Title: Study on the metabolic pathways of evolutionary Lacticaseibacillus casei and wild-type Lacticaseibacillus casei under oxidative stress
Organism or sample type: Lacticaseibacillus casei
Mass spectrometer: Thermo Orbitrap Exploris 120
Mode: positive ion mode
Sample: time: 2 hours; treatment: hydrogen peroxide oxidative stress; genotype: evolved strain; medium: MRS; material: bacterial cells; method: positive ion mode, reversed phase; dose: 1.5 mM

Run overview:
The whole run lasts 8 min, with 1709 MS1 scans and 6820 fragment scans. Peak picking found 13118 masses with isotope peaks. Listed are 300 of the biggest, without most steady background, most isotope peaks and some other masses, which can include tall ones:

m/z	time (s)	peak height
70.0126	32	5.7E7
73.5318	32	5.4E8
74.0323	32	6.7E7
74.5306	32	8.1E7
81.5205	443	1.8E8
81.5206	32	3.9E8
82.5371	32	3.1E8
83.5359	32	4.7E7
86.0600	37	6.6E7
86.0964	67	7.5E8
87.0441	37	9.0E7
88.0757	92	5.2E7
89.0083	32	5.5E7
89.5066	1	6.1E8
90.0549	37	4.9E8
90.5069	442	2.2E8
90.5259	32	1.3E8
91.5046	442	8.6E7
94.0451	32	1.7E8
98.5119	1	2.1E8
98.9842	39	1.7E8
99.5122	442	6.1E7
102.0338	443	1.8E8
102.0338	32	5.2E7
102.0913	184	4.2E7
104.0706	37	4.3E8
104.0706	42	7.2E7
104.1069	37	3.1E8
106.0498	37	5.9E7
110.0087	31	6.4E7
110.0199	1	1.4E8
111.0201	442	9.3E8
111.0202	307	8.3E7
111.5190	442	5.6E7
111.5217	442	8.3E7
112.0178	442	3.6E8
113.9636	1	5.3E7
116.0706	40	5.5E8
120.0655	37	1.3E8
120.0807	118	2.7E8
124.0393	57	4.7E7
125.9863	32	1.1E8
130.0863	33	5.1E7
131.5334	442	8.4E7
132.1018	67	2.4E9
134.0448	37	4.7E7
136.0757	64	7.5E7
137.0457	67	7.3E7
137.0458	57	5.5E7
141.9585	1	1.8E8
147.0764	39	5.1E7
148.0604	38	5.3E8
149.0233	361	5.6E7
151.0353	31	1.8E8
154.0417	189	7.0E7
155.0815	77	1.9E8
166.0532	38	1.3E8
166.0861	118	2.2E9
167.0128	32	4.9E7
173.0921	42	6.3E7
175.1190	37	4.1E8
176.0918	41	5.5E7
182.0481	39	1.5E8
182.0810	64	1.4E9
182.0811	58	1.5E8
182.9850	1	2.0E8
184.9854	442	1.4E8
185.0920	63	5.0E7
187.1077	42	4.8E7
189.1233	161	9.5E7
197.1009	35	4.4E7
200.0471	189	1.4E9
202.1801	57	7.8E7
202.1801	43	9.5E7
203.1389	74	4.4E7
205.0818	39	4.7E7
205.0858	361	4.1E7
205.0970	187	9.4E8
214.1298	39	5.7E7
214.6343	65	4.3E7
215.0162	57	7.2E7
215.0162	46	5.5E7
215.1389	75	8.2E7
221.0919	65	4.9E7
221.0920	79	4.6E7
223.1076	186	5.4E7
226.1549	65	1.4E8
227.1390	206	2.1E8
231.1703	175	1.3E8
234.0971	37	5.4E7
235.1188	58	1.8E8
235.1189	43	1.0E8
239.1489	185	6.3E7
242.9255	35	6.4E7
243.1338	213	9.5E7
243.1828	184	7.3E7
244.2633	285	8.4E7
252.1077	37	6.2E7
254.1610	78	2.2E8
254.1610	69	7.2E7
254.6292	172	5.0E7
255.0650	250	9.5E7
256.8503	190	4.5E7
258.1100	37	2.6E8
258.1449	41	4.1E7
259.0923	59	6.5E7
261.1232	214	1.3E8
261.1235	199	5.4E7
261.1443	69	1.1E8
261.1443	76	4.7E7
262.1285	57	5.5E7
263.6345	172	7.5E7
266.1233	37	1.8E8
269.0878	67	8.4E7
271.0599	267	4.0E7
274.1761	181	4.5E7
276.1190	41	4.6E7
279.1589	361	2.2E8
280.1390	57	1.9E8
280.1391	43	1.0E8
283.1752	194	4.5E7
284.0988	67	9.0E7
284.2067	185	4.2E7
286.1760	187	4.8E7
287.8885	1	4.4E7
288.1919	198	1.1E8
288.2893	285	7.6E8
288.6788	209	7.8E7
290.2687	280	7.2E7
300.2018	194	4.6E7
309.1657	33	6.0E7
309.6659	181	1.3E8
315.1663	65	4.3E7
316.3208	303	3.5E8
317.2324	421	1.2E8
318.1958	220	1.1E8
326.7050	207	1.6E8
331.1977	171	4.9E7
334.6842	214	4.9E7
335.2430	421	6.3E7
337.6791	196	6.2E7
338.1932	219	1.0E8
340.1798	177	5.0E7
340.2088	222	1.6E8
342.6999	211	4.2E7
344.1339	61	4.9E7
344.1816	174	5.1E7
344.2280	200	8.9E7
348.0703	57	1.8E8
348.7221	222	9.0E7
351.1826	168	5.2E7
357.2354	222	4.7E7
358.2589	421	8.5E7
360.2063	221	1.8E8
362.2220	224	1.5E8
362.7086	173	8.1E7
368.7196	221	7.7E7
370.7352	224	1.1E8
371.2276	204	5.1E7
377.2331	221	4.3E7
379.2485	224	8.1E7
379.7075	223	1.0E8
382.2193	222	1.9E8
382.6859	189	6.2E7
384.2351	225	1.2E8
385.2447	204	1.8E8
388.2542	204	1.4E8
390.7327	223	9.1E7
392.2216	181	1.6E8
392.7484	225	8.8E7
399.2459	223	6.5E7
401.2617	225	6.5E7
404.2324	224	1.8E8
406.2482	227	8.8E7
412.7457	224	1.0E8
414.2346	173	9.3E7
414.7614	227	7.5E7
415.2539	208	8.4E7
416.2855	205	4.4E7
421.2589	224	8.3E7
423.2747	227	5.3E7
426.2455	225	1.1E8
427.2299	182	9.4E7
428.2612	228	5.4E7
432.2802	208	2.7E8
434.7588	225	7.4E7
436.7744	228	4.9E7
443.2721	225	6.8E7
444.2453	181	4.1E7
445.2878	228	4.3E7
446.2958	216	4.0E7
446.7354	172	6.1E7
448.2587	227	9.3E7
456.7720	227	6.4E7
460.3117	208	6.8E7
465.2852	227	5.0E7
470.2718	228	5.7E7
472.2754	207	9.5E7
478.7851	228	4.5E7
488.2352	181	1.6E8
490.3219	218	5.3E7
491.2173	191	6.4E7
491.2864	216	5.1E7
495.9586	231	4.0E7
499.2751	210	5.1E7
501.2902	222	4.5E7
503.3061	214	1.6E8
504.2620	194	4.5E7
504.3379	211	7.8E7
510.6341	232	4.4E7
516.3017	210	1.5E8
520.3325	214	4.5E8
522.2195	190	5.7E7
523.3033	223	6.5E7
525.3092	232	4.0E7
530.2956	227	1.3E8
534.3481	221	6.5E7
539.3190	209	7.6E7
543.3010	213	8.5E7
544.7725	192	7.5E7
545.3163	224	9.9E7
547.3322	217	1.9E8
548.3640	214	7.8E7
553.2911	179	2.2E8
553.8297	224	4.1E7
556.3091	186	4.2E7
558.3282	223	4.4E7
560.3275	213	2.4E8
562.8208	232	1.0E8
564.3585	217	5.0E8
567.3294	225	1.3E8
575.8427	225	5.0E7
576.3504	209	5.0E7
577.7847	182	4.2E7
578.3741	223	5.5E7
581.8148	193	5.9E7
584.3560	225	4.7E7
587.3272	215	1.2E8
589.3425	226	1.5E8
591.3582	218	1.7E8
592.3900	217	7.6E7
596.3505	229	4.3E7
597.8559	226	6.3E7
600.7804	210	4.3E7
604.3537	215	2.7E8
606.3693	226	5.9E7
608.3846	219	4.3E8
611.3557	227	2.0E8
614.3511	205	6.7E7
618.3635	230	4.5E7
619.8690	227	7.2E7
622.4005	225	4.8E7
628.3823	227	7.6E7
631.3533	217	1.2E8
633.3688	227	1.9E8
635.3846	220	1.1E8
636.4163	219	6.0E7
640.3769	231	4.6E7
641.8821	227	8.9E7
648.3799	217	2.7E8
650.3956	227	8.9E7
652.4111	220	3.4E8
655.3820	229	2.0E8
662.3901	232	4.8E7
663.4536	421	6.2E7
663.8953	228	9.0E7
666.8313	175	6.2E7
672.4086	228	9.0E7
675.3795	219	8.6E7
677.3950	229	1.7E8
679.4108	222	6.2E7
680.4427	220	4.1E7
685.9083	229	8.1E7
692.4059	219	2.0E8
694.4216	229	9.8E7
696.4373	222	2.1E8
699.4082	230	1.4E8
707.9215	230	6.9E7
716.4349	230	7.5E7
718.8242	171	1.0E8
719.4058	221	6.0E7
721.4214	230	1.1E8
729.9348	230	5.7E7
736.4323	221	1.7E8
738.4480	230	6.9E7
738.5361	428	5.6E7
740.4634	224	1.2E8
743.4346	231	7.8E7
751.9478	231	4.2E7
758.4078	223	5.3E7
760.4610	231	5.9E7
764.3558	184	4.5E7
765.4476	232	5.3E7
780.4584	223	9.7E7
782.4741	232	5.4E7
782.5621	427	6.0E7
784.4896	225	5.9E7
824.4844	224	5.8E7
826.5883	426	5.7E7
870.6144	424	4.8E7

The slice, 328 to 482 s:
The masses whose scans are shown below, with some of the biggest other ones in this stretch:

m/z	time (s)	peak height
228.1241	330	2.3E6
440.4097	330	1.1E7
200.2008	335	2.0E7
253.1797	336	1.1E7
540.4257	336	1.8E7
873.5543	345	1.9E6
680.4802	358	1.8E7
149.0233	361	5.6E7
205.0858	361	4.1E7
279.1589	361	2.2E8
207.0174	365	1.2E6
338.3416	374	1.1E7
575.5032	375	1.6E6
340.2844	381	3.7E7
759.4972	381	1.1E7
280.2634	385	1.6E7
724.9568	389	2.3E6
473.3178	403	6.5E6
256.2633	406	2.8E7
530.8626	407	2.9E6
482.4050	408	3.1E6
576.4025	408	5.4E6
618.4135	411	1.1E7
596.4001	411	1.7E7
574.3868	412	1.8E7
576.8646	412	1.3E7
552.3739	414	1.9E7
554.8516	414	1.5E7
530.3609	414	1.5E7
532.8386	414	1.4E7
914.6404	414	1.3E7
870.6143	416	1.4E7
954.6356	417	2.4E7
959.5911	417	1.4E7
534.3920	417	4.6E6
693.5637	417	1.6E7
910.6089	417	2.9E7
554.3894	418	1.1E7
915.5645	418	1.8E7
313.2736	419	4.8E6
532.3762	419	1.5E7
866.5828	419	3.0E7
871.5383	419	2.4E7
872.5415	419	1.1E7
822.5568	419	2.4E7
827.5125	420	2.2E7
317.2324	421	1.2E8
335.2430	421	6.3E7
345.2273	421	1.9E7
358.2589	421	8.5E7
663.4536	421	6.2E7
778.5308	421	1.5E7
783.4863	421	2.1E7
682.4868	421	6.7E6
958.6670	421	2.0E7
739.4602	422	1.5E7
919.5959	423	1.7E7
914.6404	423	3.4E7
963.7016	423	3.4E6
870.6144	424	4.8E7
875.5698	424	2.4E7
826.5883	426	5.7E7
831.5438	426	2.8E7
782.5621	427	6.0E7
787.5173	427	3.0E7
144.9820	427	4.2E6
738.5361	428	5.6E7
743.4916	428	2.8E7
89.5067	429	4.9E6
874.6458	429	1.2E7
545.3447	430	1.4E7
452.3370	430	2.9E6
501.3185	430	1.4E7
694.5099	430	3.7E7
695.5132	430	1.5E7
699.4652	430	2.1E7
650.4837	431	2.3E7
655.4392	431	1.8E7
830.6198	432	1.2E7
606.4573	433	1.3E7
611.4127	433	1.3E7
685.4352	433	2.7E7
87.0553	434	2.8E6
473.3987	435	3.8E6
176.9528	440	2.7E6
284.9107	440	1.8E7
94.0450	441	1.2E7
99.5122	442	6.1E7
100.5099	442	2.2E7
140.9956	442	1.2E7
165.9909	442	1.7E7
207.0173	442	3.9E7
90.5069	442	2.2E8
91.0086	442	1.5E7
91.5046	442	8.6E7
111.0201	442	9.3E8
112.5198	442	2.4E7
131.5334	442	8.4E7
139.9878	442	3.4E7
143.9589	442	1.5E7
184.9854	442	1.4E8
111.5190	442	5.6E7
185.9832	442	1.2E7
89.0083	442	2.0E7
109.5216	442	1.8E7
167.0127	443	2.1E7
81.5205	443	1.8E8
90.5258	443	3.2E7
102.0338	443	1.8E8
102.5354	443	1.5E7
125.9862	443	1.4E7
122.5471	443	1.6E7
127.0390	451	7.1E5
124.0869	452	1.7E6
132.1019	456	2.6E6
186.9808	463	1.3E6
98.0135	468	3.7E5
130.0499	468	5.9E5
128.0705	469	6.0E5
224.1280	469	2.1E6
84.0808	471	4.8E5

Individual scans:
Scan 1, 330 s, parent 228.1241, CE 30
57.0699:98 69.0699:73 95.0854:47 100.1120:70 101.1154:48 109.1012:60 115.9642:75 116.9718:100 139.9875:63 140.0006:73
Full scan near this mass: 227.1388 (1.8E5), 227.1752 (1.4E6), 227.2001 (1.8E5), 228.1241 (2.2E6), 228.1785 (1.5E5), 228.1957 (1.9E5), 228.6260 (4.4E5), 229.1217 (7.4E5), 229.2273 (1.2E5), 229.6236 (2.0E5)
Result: By mass alone: 109.1012 C8H13+, 100.1120 C6H14N+, 95.0854 C7H11+, 69.0699 C5H9+, 57.0699 C4H9+.

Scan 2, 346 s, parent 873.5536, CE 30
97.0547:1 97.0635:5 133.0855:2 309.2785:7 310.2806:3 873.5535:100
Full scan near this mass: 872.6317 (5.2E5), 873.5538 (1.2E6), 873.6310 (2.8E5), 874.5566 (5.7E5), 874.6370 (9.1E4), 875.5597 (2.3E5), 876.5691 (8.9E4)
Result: Tentative composition C44H82NaO15+. Another ion of the same compound would help confirm this.
Fragment ions:
m/z 133.0855 C6H13O3+
m/z 309.2785 C20H37O2+
m/z 873.5535 C44H82NaO15+ (precursor)

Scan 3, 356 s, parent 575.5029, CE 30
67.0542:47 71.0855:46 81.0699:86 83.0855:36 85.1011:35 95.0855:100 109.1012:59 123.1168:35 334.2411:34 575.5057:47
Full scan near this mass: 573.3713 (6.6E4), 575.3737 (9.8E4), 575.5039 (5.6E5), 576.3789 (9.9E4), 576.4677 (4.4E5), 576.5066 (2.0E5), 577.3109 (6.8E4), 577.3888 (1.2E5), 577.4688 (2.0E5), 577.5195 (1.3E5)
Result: Ion C37H67O4+, likely [M+H-H2O]+ of C37H68O5; structure open. Class: Glycerolipids.
Fragment ions:
m/z 67.0542 C5H7+
m/z 71.0855 C5H11+
m/z 81.0699 C6H9+
m/z 83.0855 C6H11+
m/z 85.1011 C6H13+
m/z 95.0855 C7H11+
m/z 109.1012 C8H13+
m/z 123.1168 C9H15+
m/z 575.5057 C37H67O4+ (precursor)

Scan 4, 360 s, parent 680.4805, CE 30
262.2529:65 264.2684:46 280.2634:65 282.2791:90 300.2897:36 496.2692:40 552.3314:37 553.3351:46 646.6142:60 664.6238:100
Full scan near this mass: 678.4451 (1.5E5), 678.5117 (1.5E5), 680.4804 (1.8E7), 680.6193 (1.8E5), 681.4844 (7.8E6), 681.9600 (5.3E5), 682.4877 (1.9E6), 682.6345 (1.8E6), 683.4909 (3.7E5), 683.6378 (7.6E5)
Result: The ion is C42H67NO4P+. Another ion of the same compound would help confirm this.

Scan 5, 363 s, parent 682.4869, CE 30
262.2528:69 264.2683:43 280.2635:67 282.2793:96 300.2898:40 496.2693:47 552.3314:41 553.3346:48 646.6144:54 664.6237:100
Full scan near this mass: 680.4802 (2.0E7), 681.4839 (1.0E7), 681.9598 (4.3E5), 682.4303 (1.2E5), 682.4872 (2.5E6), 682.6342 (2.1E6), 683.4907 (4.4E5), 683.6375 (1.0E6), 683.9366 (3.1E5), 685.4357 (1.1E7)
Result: No confident match or formula. The spectrum may be mixed.

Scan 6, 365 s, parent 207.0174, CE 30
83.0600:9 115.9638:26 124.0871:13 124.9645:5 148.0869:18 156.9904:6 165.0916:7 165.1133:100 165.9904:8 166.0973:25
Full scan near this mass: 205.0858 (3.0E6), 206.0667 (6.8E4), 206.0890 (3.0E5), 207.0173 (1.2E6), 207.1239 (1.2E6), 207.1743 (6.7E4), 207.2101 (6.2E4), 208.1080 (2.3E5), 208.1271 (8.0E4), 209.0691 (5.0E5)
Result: By mass alone: 83.0600 C4H7N2+. The spectrum may be mixed.

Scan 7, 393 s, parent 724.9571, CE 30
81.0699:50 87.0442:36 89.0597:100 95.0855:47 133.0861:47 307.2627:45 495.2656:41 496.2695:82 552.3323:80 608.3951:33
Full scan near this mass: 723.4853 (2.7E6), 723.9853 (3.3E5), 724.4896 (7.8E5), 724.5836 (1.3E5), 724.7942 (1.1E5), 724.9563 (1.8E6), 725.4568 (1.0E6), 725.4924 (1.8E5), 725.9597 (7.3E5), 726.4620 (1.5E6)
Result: By mass alone: 133.0861 C6H13O3+, 95.0855 C7H11+, 89.0597 C4H9O2+, 87.0442 C4H7O2+, 81.0699 C6H9+. Possible markers: 133.0861 (polyethylene glycol unit), 89.0597 (polyethylene glycol unit). The spectrum may be mixed.

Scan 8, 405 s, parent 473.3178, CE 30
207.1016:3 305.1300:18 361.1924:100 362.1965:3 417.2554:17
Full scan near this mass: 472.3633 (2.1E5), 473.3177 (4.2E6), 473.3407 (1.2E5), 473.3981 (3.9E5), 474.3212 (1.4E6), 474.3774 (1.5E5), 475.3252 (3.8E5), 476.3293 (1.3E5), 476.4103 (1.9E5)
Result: Tentative composition C29H46O3P+. Class: Benzene and substituted derivatives.
Fragment ions:
m/z 305.1300 C17H22O3P+
m/z 361.1924 C21H30O3P+
m/z 417.2554 C25H38O3P+ (loss of C4H8)

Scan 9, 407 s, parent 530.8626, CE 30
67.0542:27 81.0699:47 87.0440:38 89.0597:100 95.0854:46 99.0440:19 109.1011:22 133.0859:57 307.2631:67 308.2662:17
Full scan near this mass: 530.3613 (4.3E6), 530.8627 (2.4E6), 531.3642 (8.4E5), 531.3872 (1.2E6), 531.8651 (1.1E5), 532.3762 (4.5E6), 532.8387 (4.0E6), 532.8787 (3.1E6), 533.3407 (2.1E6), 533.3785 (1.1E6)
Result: By mass alone: 133.0859 C6H13O3+, 109.1011 C8H13+, 99.0440 C5H7O2+, 95.0854 C7H11+, 89.0597 C4H9O2+, 87.0440 C4H7O2+, 81.0699 C6H9+, 67.0542 C5H7+. Possible markers: 133.0859 (polyethylene glycol unit), 89.0597 (polyethylene glycol unit). The spectrum may be mixed.

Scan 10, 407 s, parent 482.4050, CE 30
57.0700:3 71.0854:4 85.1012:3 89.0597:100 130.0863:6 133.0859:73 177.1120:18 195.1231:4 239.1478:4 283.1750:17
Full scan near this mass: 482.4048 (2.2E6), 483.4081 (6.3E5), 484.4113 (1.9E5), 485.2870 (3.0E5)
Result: Ion C25H56NO7+, likely [M+NH4]+ of C25H52O7; structure open. Class: Organooxygen compounds.
Fragment ions:
m/z 239.1478 C10H23O6+
m/z 283.1750 C12H27O7+
Chance of each structure for C25H52O7 [M+NH4]+:
CCCCCCCCCCCCCOCCOCCOCCOCCOCCOCCO (27%)
CCCCCCCCCCCC(C)OCCOCCOCCOCCOCCOCCO (in silico) (8%)
other (65%)

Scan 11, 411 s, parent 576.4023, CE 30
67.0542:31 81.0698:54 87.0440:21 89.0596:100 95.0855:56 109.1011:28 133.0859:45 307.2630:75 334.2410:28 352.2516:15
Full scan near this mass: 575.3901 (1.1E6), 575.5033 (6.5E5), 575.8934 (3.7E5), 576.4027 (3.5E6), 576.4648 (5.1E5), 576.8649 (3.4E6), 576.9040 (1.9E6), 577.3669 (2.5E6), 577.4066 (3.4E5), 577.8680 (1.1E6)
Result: Ranked ion formulas (unconfirmed): C30H59NO7P+, score 0.80. The first would be C30H58NO7P as [M+H]+. Assuming C30H59NO7P+: assigned ions: 307.2630 C20H35O2+, 109.1011 C8H13+, 95.0855 C7H11+, 87.0440 C4H7O2+, 81.0698 C6H9+, 67.0542 C5H7+. The spectrum may be mixed.

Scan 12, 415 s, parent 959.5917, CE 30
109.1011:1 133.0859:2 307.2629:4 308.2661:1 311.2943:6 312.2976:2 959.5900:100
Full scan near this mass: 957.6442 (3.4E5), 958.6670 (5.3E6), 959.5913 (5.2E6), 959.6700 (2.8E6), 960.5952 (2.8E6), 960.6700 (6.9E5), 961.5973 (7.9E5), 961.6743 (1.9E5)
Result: By mass alone: 133.0859 C6H13O3+, 109.1011 C8H13+. Possible markers: 133.0859 (polyethylene glycol unit).

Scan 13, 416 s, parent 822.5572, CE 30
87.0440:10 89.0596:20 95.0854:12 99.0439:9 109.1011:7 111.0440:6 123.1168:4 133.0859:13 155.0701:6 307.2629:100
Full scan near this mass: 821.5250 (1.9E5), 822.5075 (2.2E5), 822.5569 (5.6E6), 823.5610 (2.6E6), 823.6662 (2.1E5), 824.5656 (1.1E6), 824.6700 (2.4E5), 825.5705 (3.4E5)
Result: Ion C42H80NO14+, likely [M+NH4]+ of C42H76O14; structure open.
Fragment ions:
m/z 87.0440 C4H7O2+
m/z 89.0596 C4H9O2+
m/z 95.0854 C7H11+
m/z 99.0439 C5H7O2+
m/z 109.1011 C8H13+
m/z 111.0440 C6H7O2+
m/z 133.0859 C6H13O3+
m/z 155.0701 C8H11O3+
m/z 307.2629 C20H35O2+

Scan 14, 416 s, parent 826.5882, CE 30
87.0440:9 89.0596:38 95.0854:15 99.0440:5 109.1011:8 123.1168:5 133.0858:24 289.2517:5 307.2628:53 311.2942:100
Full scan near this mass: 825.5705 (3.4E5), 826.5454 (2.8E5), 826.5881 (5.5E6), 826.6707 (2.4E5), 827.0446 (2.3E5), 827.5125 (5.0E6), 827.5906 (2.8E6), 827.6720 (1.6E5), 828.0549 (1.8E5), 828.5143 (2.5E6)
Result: Ion C42H84NO14+, likely [M+NH4]+ of C42H80O14; structure open. A better scan would help confirm this.
Fragment ions:
m/z 87.0440 C4H7O2+
m/z 89.0596 C4H9O2+
m/z 95.0854 C7H11+
m/z 99.0440 C5H7O2+
m/z 109.1011 C8H13+
m/z 123.1168 C9H15+
m/z 133.0858 C6H13O3+
m/z 289.2517 C20H33O+
m/z 307.2628 C20H35O2+
m/z 311.2942 C20H39O2+
Chance of each structure for C42H80O14 [M+NH4]+:
CCCCCC=CCC=CCCCCCCCC(=O)OCCOCCOCCOCCOCCOCCOCCOCCOCCOCCOCCOCCO (in silico) (13%)
other (87%)

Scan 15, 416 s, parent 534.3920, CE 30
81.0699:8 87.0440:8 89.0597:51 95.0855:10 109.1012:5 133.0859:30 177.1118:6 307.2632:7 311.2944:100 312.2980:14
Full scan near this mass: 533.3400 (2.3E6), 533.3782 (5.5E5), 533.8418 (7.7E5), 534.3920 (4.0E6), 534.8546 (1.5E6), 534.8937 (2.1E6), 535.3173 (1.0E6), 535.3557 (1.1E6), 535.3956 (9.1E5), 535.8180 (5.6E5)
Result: Ranked ion formulas (unconfirmed): C28H57NO6P+, score 0.63. Assuming C28H57NO6P+: peaks explained: 311.2944 C20H39O2+, 307.2632 C20H35O2+, 109.1012 C8H13+, 95.0855 C7H11+, 87.0440 C4H7O2+, 81.0699 C6H9+. The spectrum may be mixed.

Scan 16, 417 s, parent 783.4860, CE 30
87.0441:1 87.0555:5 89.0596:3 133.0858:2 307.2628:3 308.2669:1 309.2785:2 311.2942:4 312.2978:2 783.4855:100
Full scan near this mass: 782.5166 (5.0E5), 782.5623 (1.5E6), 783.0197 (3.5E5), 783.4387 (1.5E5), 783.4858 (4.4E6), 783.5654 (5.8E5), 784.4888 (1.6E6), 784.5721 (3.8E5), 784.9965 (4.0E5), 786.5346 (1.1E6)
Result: By mass alone: 133.0858 C6H13O3+, 89.0596 C4H9O2+, 87.0555 C3H7N2O+, 87.0441 C4H7O2+. Possible markers: 133.0858 (polyethylene glycol unit), 89.0596 (polyethylene glycol unit).

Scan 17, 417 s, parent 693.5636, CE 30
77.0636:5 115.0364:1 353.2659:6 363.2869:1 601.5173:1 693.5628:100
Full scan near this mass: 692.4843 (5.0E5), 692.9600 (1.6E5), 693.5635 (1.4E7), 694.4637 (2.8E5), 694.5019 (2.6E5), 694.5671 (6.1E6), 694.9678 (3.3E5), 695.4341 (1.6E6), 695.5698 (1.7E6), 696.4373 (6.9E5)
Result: Tentative composition C40H78NaO7+.
Fragment ions:
m/z 115.0364 C3H8NaO3+
m/z 353.2659 C19H38NaO4+
m/z 363.2869 C21H40NaO3+
m/z 693.5628 C40H78NaO7+ (precursor)

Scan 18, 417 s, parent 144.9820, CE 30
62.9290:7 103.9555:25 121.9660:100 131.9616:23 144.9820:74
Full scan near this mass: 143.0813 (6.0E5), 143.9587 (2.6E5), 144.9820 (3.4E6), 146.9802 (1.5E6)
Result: Reads as inorganic or metal-containing ion.

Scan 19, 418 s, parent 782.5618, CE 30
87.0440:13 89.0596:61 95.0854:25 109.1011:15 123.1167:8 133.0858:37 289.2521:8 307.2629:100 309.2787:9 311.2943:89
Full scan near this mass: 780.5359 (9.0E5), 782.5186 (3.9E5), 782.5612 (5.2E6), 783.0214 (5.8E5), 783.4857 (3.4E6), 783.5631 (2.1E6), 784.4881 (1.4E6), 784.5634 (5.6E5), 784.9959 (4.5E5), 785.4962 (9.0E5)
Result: Ion C40H80NO13+, likely [M+NH4]+ of C40H76O13; structure open. A better scan would help confirm this.
Fragment ions:
m/z 87.0440 C4H7O2+
m/z 89.0596 C4H9O2+
m/z 95.0854 C7H11+
m/z 109.1011 C8H13+
m/z 123.1167 C9H15+
m/z 133.0858 C6H13O3+
m/z 289.2521 C20H33O+
m/z 307.2629 C20H35O2+
m/z 309.2787 C20H37O2+
m/z 311.2943 C20H39O2+
Chance of each structure for C40H76O13 [M+NH4]+:
CCCCCC=CCC=CCCCCCCCC(=O)OCCOCCOCCOCCOCCOCCOCCOCCOCCOCCOCCO (in silico) (14%)
other (86%)

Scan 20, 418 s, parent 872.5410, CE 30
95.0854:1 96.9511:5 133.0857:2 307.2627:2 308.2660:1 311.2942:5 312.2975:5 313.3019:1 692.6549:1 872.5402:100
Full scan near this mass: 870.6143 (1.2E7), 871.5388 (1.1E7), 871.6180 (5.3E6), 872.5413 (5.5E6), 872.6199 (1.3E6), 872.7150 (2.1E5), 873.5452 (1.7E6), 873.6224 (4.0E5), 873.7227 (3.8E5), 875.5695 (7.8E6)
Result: By mass alone: 133.0857 C6H13O3+, 95.0854 C7H11+. Possible markers: 133.0857 (polyethylene glycol unit).

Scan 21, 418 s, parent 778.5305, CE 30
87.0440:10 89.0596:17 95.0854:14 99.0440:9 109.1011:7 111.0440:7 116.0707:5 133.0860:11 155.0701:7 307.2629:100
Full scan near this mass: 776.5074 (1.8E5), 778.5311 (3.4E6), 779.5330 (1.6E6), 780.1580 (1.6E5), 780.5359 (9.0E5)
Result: Tentative composition C40H76NO13+.
Fragment ions:
m/z 87.0440 C4H7O2+
m/z 89.0596 C4H9O2+
m/z 95.0854 C7H11+
m/z 99.0440 C5H7O2+
m/z 109.1011 C8H13+
m/z 111.0440 C6H7O2+
m/z 133.0860 C6H13O3+
m/z 155.0701 C8H11O3+
m/z 307.2629 C20H35O2+

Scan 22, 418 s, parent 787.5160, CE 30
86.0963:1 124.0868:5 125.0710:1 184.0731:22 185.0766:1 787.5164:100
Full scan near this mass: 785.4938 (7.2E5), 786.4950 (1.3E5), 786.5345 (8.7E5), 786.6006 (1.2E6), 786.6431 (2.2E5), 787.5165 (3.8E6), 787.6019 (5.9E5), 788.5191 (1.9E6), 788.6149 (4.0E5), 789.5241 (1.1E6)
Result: Comes out with scan 19, and together they fit one molecule, C40H76O13, as [M+NH4]+ there and [M+Na]+ here. From this scan alone: By mass alone: 125.0710 C6H9N2O+, 124.0868 C6H10N3+.

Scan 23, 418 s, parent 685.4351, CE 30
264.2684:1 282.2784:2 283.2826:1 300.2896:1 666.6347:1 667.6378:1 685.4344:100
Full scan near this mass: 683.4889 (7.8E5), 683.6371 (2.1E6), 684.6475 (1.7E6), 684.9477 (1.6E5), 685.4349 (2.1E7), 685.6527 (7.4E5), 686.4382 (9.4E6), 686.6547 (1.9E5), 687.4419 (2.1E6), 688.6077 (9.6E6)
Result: The ion is C42H63NaO4P+. Another ion of the same compound would help confirm this.

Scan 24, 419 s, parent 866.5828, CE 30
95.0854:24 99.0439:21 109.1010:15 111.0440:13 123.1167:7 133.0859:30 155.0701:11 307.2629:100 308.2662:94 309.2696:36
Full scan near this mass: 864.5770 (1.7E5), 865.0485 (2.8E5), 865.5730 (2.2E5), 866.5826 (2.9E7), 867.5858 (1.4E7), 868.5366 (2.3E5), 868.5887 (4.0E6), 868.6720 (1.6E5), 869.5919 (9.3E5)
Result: Tentative composition C44H84NO15+.
Fragment ions:
m/z 95.0854 C7H11+
m/z 99.0439 C5H7O2+
m/z 109.1010 C8H13+
m/z 111.0440 C6H7O2+
m/z 123.1167 C9H15+
m/z 133.0859 C6H13O3+
m/z 155.0701 C8H11O3+
m/z 307.2629 C20H35O2+

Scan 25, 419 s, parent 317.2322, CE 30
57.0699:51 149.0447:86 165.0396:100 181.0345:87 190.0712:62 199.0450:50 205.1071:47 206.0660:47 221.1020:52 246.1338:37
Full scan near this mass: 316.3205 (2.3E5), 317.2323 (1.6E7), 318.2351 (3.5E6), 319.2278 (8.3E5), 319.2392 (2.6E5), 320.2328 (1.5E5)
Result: By mass alone: 149.0447 C5H9O5+, 57.0699 C4H9+.

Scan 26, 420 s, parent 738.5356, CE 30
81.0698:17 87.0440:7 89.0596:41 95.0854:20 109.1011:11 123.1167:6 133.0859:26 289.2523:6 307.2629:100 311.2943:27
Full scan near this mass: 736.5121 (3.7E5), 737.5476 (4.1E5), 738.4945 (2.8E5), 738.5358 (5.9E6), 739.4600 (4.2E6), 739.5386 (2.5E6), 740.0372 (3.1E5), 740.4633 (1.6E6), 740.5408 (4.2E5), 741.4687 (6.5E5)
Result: Tentatively CCCCCC=CCC=CCCCCCCCC(=O)OCCOCCOCCOCCOCCOCCOCCOCCOCCOCCO or a related isomer (C38H72O12, [M+NH4]+).
Fragment ions:
m/z 81.0698 C6H9+
m/z 87.0440 C4H7O2+
m/z 89.0596 C4H9O2+
m/z 95.0854 C7H11+
m/z 109.1011 C8H13+
m/z 123.1167 C9H15+
m/z 133.0859 C6H13O3+
m/z 289.2523 C20H33O+
m/z 307.2629 C20H35O2+
m/z 311.2943 C20H39O2+

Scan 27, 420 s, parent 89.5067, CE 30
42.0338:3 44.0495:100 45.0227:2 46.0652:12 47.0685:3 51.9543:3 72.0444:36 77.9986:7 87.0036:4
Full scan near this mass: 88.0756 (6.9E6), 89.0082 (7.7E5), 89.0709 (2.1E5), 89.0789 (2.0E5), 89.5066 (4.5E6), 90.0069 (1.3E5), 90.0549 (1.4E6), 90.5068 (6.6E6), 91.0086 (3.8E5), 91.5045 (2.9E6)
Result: Not annotated.

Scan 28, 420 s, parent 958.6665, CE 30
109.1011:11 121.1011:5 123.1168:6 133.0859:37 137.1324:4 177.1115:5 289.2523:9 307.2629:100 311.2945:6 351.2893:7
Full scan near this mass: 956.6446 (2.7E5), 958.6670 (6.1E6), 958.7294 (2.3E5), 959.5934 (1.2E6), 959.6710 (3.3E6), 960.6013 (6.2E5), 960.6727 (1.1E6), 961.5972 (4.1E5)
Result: By mass alone: 133.0859 C6H13O3+, 123.1168 C9H15+, 121.1011 C9H13+, 109.1011 C8H13+. Possible markers: 133.0859 (polyethylene glycol unit).

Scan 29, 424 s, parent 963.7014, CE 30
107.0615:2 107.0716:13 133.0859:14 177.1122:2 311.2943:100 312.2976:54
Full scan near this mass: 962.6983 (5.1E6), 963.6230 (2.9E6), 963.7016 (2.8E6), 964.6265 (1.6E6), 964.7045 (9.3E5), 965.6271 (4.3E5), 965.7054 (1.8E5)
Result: Ion C48H100NO17+, likely [M+NH4]+ of C48H96O17; structure open. What was isolated is the M+1 isotope of that ion. The spectrum may be mixed.

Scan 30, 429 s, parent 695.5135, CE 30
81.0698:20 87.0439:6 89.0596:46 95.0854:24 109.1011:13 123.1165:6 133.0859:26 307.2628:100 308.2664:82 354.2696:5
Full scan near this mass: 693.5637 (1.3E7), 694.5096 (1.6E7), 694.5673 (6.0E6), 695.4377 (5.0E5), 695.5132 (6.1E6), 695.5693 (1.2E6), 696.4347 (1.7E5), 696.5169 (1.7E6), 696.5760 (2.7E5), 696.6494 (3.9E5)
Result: Ion C36H72NO11+, likely [M+NH4]+ of C36H68O11; structure open. Class: Fatty Acyls. What was isolated is the M+1 isotope of that ion.

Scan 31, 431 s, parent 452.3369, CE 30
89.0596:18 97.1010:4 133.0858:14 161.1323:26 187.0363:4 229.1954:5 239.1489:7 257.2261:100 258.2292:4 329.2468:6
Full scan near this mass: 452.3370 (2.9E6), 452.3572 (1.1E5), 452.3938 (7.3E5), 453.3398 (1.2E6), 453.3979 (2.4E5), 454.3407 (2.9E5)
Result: Ion C26H46NO5+, likely [M+NH4]+ of C26H42O5; structure open. Class: Prenol lipids.
Fragment ions:
m/z 97.1010 C7H13+
m/z 161.1323 C12H17+
m/z 229.1954 C17H25+
m/z 257.2261 C19H29+
Chance of each structure for C26H42O5 [M+NH4]+:
CC(C)C1=CC2=C(CC1)C1(C)CCCC(C)(C(=O)OCCOCCOCCO)C1CC2 (39%)
C=CC1(C)CCC2C(=CCC3C(C)(C(=O)OCCOCCOCCO)CCCC23C)C1 (17%)
other (44%)

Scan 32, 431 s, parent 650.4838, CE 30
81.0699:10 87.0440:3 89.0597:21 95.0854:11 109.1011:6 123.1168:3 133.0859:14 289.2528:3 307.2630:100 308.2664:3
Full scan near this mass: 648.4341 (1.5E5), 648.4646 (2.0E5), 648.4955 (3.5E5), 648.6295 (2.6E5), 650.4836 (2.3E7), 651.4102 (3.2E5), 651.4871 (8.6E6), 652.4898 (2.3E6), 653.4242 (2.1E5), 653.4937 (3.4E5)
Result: Ion C34H68NO10+, likely [M+NH4]+ of C34H64O10; structure open. Class: Fatty Acyls.
Fragment ions:
m/z 81.0699 C6H9+
m/z 95.0854 C7H11+
m/z 109.1011 C8H13+
m/z 307.2630 C20H35O2+
Chance of each structure for C34H64O10 [M+NH4]+:
CCCCCC=CCC=CCCCCCCCC(=O)OCCOCCOCCOCCOCCOCCOCCOCCO (in silico) (19%)
other (81%)

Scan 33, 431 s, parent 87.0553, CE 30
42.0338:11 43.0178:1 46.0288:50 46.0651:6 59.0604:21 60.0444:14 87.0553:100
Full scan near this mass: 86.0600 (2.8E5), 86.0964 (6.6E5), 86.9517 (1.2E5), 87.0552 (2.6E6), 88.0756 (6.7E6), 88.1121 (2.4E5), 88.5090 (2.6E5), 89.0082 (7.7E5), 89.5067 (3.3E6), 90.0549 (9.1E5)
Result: The ion is C3H7N2O+.
Fragment ions:
m/z 42.0338 C2H4N+ (loss of CH3NO)
m/z 46.0288 CH4NO+ (loss of C2H3N)
m/z 59.0604 C2H7N2+ (loss of CO)
m/z 60.0444 C2H6NO+ (loss of HCN)
m/z 87.0553 C3H7N2O+ (precursor)

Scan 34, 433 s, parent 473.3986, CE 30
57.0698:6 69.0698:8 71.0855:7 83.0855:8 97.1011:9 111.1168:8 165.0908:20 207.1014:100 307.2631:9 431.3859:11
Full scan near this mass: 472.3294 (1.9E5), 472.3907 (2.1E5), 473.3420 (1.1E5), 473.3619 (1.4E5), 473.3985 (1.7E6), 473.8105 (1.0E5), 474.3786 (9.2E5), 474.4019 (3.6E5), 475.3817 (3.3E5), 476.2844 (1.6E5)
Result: Level 2: alpha-TOCHOPHERYL ACETATE | C31H52O3 | [M+H]+ | C(CC(C)CCCC(C)C)CC(C)CCCC1(C)CCc2c(C)c(OC(C)=O)c(C)c(C)c2O1 Branching and double-bond position are not determined by this spectrum. Compound class: Lipids and lipid-like molecules > Prenol lipids.
Fragment ions:
m/z 57.0698 C4H9+
m/z 69.0698 C5H9+
m/z 71.0855 C5H11+
m/z 83.0855 C6H11+
m/z 97.1011 C7H13+
m/z 111.1168 C8H15+
m/z 165.0908 C10H13O2+
m/z 207.1014 C12H15O3+

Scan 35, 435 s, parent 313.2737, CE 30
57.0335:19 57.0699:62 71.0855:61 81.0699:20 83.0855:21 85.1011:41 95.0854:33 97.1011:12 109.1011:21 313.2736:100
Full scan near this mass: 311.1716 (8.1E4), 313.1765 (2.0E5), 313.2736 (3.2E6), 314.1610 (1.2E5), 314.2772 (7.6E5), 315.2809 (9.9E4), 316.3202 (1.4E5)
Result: The ion is C19H37O3+. Class: Glycerolipids.
Fragment ions:
m/z 57.0335 C3H5O+
m/z 57.0699 C4H9+
m/z 71.0855 C5H11+
m/z 81.0699 C6H9+
m/z 83.0855 C6H11+
m/z 85.1011 C6H13+
m/z 95.0854 C7H11+
m/z 97.1011 C7H13+
m/z 109.1011 C8H13+
m/z 313.2736 C19H37O3+ (precursor)

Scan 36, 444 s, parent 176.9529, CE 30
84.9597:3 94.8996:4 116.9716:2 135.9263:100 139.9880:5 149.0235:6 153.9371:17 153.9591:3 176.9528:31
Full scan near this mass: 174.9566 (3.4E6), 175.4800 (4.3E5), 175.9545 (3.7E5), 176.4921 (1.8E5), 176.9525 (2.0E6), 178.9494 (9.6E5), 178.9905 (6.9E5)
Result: Reads as inorganic or metal-containing ion.

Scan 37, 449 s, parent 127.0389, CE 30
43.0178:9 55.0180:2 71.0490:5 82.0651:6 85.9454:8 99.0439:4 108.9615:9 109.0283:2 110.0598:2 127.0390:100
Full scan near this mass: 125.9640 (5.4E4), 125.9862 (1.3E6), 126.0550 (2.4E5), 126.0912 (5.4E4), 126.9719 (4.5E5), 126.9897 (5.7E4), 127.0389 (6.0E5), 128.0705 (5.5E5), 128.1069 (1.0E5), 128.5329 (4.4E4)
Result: The ion is C6H7O3+.

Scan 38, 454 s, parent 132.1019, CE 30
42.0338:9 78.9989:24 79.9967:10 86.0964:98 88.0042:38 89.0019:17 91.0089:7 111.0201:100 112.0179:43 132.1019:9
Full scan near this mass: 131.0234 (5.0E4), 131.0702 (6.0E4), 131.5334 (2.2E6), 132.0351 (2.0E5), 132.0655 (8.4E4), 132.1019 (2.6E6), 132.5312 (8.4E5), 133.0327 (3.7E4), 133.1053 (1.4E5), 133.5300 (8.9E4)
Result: The ion is C6H14NO2+. A better scan would help confirm this. Some main peaks are unassigned, so the spectrum may be mixed. The spectrum may be mixed.

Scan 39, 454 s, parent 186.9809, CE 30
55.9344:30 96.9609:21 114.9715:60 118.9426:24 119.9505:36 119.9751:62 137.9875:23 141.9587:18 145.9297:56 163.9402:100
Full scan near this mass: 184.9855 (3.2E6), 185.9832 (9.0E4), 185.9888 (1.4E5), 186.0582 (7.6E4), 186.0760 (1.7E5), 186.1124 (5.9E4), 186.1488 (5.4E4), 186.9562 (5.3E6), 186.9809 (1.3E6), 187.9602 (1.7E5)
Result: Reads as inorganic or metal-containing ion. The spectrum may be mixed.

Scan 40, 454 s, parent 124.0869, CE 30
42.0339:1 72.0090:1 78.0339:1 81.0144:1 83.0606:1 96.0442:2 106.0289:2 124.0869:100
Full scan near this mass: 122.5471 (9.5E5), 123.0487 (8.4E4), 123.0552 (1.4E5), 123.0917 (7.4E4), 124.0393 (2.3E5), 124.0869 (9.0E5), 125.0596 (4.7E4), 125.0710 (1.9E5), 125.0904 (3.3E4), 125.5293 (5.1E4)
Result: Tentative composition C6H10N3+.

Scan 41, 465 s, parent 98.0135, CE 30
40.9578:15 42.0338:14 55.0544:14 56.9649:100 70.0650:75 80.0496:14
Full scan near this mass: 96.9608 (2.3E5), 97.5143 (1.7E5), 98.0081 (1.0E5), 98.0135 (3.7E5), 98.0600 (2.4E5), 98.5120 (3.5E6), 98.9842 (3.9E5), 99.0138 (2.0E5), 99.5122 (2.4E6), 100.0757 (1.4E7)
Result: Unassigned. The spectrum may be mixed.

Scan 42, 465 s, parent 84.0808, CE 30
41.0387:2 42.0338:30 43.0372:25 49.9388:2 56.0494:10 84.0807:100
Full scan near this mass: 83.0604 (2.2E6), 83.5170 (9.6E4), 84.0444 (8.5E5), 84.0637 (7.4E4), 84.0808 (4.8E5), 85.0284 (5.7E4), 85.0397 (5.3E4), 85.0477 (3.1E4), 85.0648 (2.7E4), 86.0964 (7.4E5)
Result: The ion is C5H10N+.
Fragment ions:
m/z 41.0387 C3H5+ (loss of C2H5N)
m/z 42.0338 C2H4N+ (loss of C3H6)
m/z 56.0494 C3H6N+ (loss of C2H4)
m/z 84.0807 C5H10N+ (precursor)
Chance of each structure:
Pentanenitrile, CCCCC#N as [M+H]+ (13%)
piperidin-4-ol, OC1CCNCC1 as [M+H-H2O]+ (3%)
other (84%)

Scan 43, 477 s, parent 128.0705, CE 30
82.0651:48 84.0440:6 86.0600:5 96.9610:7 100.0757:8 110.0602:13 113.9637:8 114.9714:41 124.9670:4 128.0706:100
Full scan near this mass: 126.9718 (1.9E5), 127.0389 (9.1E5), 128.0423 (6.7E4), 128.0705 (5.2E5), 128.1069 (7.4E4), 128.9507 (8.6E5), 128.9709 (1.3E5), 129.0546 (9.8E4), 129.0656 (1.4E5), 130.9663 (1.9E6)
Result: The ion is C6H10NO2+.
Fragment ions:
m/z 82.0651 C5H8N+ (loss of CH2O2)
m/z 84.0440 C4H6NO+ (loss of C2H4O)
m/z 86.0600 C4H8NO+ (loss of C2H2O)
m/z 100.0757 C5H10NO+ (loss of CO)
m/z 110.0602 C6H8NO+ (loss of H2O)
m/z 128.0706 C6H10NO2+ (precursor)

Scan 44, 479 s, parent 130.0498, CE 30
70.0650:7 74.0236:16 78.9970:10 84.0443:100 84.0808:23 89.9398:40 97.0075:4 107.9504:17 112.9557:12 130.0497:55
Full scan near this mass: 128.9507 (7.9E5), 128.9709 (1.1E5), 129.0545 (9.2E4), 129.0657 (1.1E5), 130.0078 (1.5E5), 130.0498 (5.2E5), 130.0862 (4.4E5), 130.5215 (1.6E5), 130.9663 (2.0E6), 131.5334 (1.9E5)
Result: Ion C5H8NO3+, likely [M+H]+ of C5H7NO3; structure open. The spectrum may be mixed.
Fragment ions:
m/z 74.0236 C2H4NO2+ (loss of C3H4O)
m/z 84.0443 C4H6NO+ (loss of CH2O2)
m/z 130.0497 C5H8NO3+ (precursor)
Chance of each structure for C5H7NO3 [M+H]+:
Pyroglutamic acid, O=C1CCC(C(=O)O)N1 (7%)
4-Oxoproline, O=C1CNC(C(=O)O)C1 (4%)
[(2R)-5-oxopyrrolidin-2-yl] formate, O=COC1CCC(=O)N1 (3%)
other (86%)

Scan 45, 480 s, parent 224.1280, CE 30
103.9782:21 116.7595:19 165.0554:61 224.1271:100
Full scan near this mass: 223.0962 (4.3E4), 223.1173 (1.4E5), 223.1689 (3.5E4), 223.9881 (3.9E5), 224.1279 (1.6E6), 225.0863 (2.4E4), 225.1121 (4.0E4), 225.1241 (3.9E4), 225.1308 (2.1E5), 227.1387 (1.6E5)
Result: The ion is C12H18NO3+. A better scan would help confirm this.
Fragment ions:
m/z 165.0554 C9H9O3+ (loss of C3H9N)
m/z 224.1271 C12H18NO3+ (precursor)

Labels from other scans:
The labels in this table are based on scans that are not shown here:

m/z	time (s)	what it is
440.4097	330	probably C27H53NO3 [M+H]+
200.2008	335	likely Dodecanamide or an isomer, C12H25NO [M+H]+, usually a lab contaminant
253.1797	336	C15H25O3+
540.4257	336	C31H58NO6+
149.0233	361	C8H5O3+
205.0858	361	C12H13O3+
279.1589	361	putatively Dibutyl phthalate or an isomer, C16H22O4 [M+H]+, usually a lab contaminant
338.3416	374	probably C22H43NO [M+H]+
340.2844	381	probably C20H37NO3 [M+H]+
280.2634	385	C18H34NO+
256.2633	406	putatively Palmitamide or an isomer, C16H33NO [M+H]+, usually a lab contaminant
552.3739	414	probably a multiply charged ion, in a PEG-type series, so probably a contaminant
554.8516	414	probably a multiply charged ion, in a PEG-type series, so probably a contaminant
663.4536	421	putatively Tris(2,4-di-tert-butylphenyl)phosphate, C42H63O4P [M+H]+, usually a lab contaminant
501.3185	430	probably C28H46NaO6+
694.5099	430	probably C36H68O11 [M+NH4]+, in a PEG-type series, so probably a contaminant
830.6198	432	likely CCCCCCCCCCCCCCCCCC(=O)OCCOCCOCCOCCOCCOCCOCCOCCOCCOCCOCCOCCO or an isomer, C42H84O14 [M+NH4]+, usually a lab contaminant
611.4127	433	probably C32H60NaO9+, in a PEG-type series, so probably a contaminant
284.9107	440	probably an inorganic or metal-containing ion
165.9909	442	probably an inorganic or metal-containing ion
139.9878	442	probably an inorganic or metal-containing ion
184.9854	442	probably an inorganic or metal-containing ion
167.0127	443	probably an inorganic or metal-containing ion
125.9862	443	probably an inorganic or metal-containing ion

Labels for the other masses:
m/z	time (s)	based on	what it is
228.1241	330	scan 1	unlabelled
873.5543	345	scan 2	tentatively C44H82NaO15+
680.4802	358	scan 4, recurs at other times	probably C42H67NO4P+ (perhaps background, or a peak's tail)
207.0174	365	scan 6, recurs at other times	unlabelled (perhaps background, or a peak's tail)
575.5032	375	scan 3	probably C37H68O5 [M+H-H2O]+
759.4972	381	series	likely an ethoxylated polymer, one of a series 44.026 Da apart in neutral mass
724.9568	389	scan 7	unlabelled
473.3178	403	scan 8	tentatively C29H46O3P+
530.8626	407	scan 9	unlabelled
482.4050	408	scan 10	probably C25H52O7 [M+NH4]+
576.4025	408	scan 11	unlabelled
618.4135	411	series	likely an ethoxylated polymer, one of a series 44.026 Da apart in neutral mass
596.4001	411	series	likely an ethoxylated polymer, one of a series 44.026 Da apart in neutral mass
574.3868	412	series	likely an ethoxylated polymer, one of a series 44.026 Da apart in neutral mass
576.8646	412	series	likely an ethoxylated polymer, one of a series 44.026 Da apart in neutral mass
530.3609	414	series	likely an ethoxylated polymer, one of a series 44.026 Da apart in neutral mass
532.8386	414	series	likely an ethoxylated polymer, one of a series 44.026 Da apart in neutral mass
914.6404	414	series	likely an ethoxylated polymer, one of a series 44.026 Da apart in neutral mass
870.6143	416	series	likely an ethoxylated polymer, one of a series 44.026 Da apart in neutral mass
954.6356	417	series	likely an ethoxylated polymer, one of a series 44.026 Da apart in neutral mass
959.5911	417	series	likely an ethoxylated polymer, one of a series 44.026 Da apart in neutral mass
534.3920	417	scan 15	unlabelled
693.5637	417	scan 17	tentatively C40H78NaO7+
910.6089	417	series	likely an ethoxylated polymer, one of a series 44.026 Da apart in neutral mass
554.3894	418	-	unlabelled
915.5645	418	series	likely an ethoxylated polymer, one of a series 44.026 Da apart in neutral mass
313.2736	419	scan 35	C19H37O3+
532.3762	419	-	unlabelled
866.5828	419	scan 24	tentatively C44H84NO15+, in a PEG-type series, so probably a contaminant
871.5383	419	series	likely an ethoxylated polymer, one of a series 44.026 Da apart in neutral mass
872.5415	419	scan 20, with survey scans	probably an isotope peak of 871.5383
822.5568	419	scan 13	probably C42H76O14 [M+NH4]+, in a PEG-type series, so probably a contaminant
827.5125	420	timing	probably [M+Na]+ of the molecule that gives 822.5568 (C42H76O14), in a PEG-type series, so probably a contaminant
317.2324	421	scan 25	unlabelled
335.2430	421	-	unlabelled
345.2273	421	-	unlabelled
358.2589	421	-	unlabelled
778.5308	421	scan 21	tentatively C40H76NO13+, in a PEG-type series, so probably a contaminant
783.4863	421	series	likely an ethoxylated polymer, one of a series 44.026 Da apart in neutral mass
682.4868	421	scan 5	unlabelled
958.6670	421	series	likely an ethoxylated polymer, one of a series 44.026 Da apart in neutral mass
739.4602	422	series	likely an ethoxylated polymer, one of a series 44.026 Da apart in neutral mass
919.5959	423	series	likely an ethoxylated polymer, one of a series 44.026 Da apart in neutral mass
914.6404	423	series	likely an ethoxylated polymer, one of a series 44.026 Da apart in neutral mass
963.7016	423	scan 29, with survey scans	probably an isotope peak of 962.6985
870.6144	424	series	likely an ethoxylated polymer, one of a series 44.026 Da apart in neutral mass
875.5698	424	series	likely an ethoxylated polymer, one of a series 44.026 Da apart in neutral mass
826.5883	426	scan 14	probably C42H80O14 [M+NH4]+, in a PEG-type series, so probably a contaminant
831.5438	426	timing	probably [M+Na]+ of the molecule that gives 826.5883 (C42H80O14), in a PEG-type series, so probably a contaminant
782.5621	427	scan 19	probably C40H76O13 [M+NH4]+, in a PEG-type series, so probably a contaminant
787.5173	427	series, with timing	probably [M+Na]+ of the molecule that gives 782.5621 (C40H76O13), in a PEG-type series, so probably a contaminant
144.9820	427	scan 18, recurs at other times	probably an inorganic or metal-containing ion (perhaps background, or a peak's tail)
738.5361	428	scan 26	tentatively CCCCCC=CCC=CCCCCCCCC(=O)OCCOCCOCCOCCOCCOCCOCCOCCOCCOCCO or an isomer, C38H72O12 [M+NH4]+, usually a lab contaminant
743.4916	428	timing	probably [M+Na]+ of the molecule that gives 738.5361 (C38H72O12), usually a lab contaminant
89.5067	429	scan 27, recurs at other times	unlabelled (perhaps background, or a peak's tail)
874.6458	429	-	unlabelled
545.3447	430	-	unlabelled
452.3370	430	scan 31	probably C26H42O5 [M+NH4]+
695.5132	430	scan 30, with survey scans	probably an isotope peak of 694.5099
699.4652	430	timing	probably [M+Na]+ of the molecule that gives 694.5099 (C36H68O11), in a PEG-type series, so probably a contaminant
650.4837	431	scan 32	probably C34H64O10 [M+NH4]+, in a PEG-type series, so probably a contaminant
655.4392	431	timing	probably [M+Na]+ of the molecule that gives 650.4837 (C34H64O10), in a PEG-type series, so probably a contaminant
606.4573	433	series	likely an ethoxylated polymer, one of a series 44.026 Da apart in neutral mass
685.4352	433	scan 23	probably C42H63NaO4P+
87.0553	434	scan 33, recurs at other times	C3H7N2O+ (perhaps background, or a peak's tail)
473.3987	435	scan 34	putatively alpha-TOCHOPHERYL ACETATE or an isomer, C31H52O3 [M+H]+
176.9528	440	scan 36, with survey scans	probably an isotope peak of 174.9566
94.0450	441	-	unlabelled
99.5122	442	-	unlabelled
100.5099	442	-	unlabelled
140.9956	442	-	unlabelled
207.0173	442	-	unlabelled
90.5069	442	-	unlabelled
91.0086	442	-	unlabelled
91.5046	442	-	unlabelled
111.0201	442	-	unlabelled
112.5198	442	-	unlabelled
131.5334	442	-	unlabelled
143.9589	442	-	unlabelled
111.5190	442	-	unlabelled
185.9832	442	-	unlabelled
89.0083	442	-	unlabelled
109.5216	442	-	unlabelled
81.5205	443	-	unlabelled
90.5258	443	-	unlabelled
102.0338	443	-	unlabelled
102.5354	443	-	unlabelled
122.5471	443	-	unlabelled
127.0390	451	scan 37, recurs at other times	probably C6H7O3+ (perhaps background, or a peak's tail)
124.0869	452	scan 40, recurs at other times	tentatively C6H10N3+ (perhaps background, or a peak's tail)
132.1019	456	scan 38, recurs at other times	probably C6H14NO2+ (the spectrum may be mixed) (perhaps background, or a peak's tail)
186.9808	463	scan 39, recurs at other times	probably an inorganic or metal-containing ion (perhaps background, or a peak's tail)
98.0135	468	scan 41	unlabelled
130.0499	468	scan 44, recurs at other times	probably C5H7NO3 [M+H]+ (the spectrum may be mixed) (perhaps background, or a peak's tail)
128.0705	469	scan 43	C6H10NO2+
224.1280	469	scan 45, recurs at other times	probably C12H18NO3+ (perhaps background, or a peak's tail)
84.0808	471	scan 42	C5H10N+

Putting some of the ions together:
- At 419 s, 2 masses probably come from one molecule, C42H76O14, in a PEG-type series, so probably a contaminant: 822.5568 [M+NH4]+ and 827.5125 [M+Na]+.
- At 426 s, 2 masses probably come from one molecule, C42H80O14, in a PEG-type series, so probably a contaminant: 826.5883 [M+NH4]+ and 831.5438 [M+Na]+.
- At 427 s, 2 masses probably come from one molecule, C40H76O13, in a PEG-type series, so probably a contaminant: 782.5621 [M+NH4]+ and 787.5173 [M+Na]+.
- At 428 s, 2 masses probably come from one molecule, tentatively CCCCCC=CCC=CCCCCCCCC(=O)OCCOCCOCCOCCOCCOCCOCCOCCOCCOCCO or an isomer (C38H72O12), usually a lab contaminant: 738.5361 [M+NH4]+ and 743.4916 [M+Na]+.
- At 430 s, 2 masses probably come from one molecule, C36H68O11, in a PEG-type series, so probably a contaminant: 694.5099 [M+NH4]+ and 699.4652 [M+Na]+.
- At 431 s, 2 masses probably come from one molecule, C34H64O10, in a PEG-type series, so probably a contaminant: 650.4837 [M+NH4]+ and 655.4392 [M+Na]+.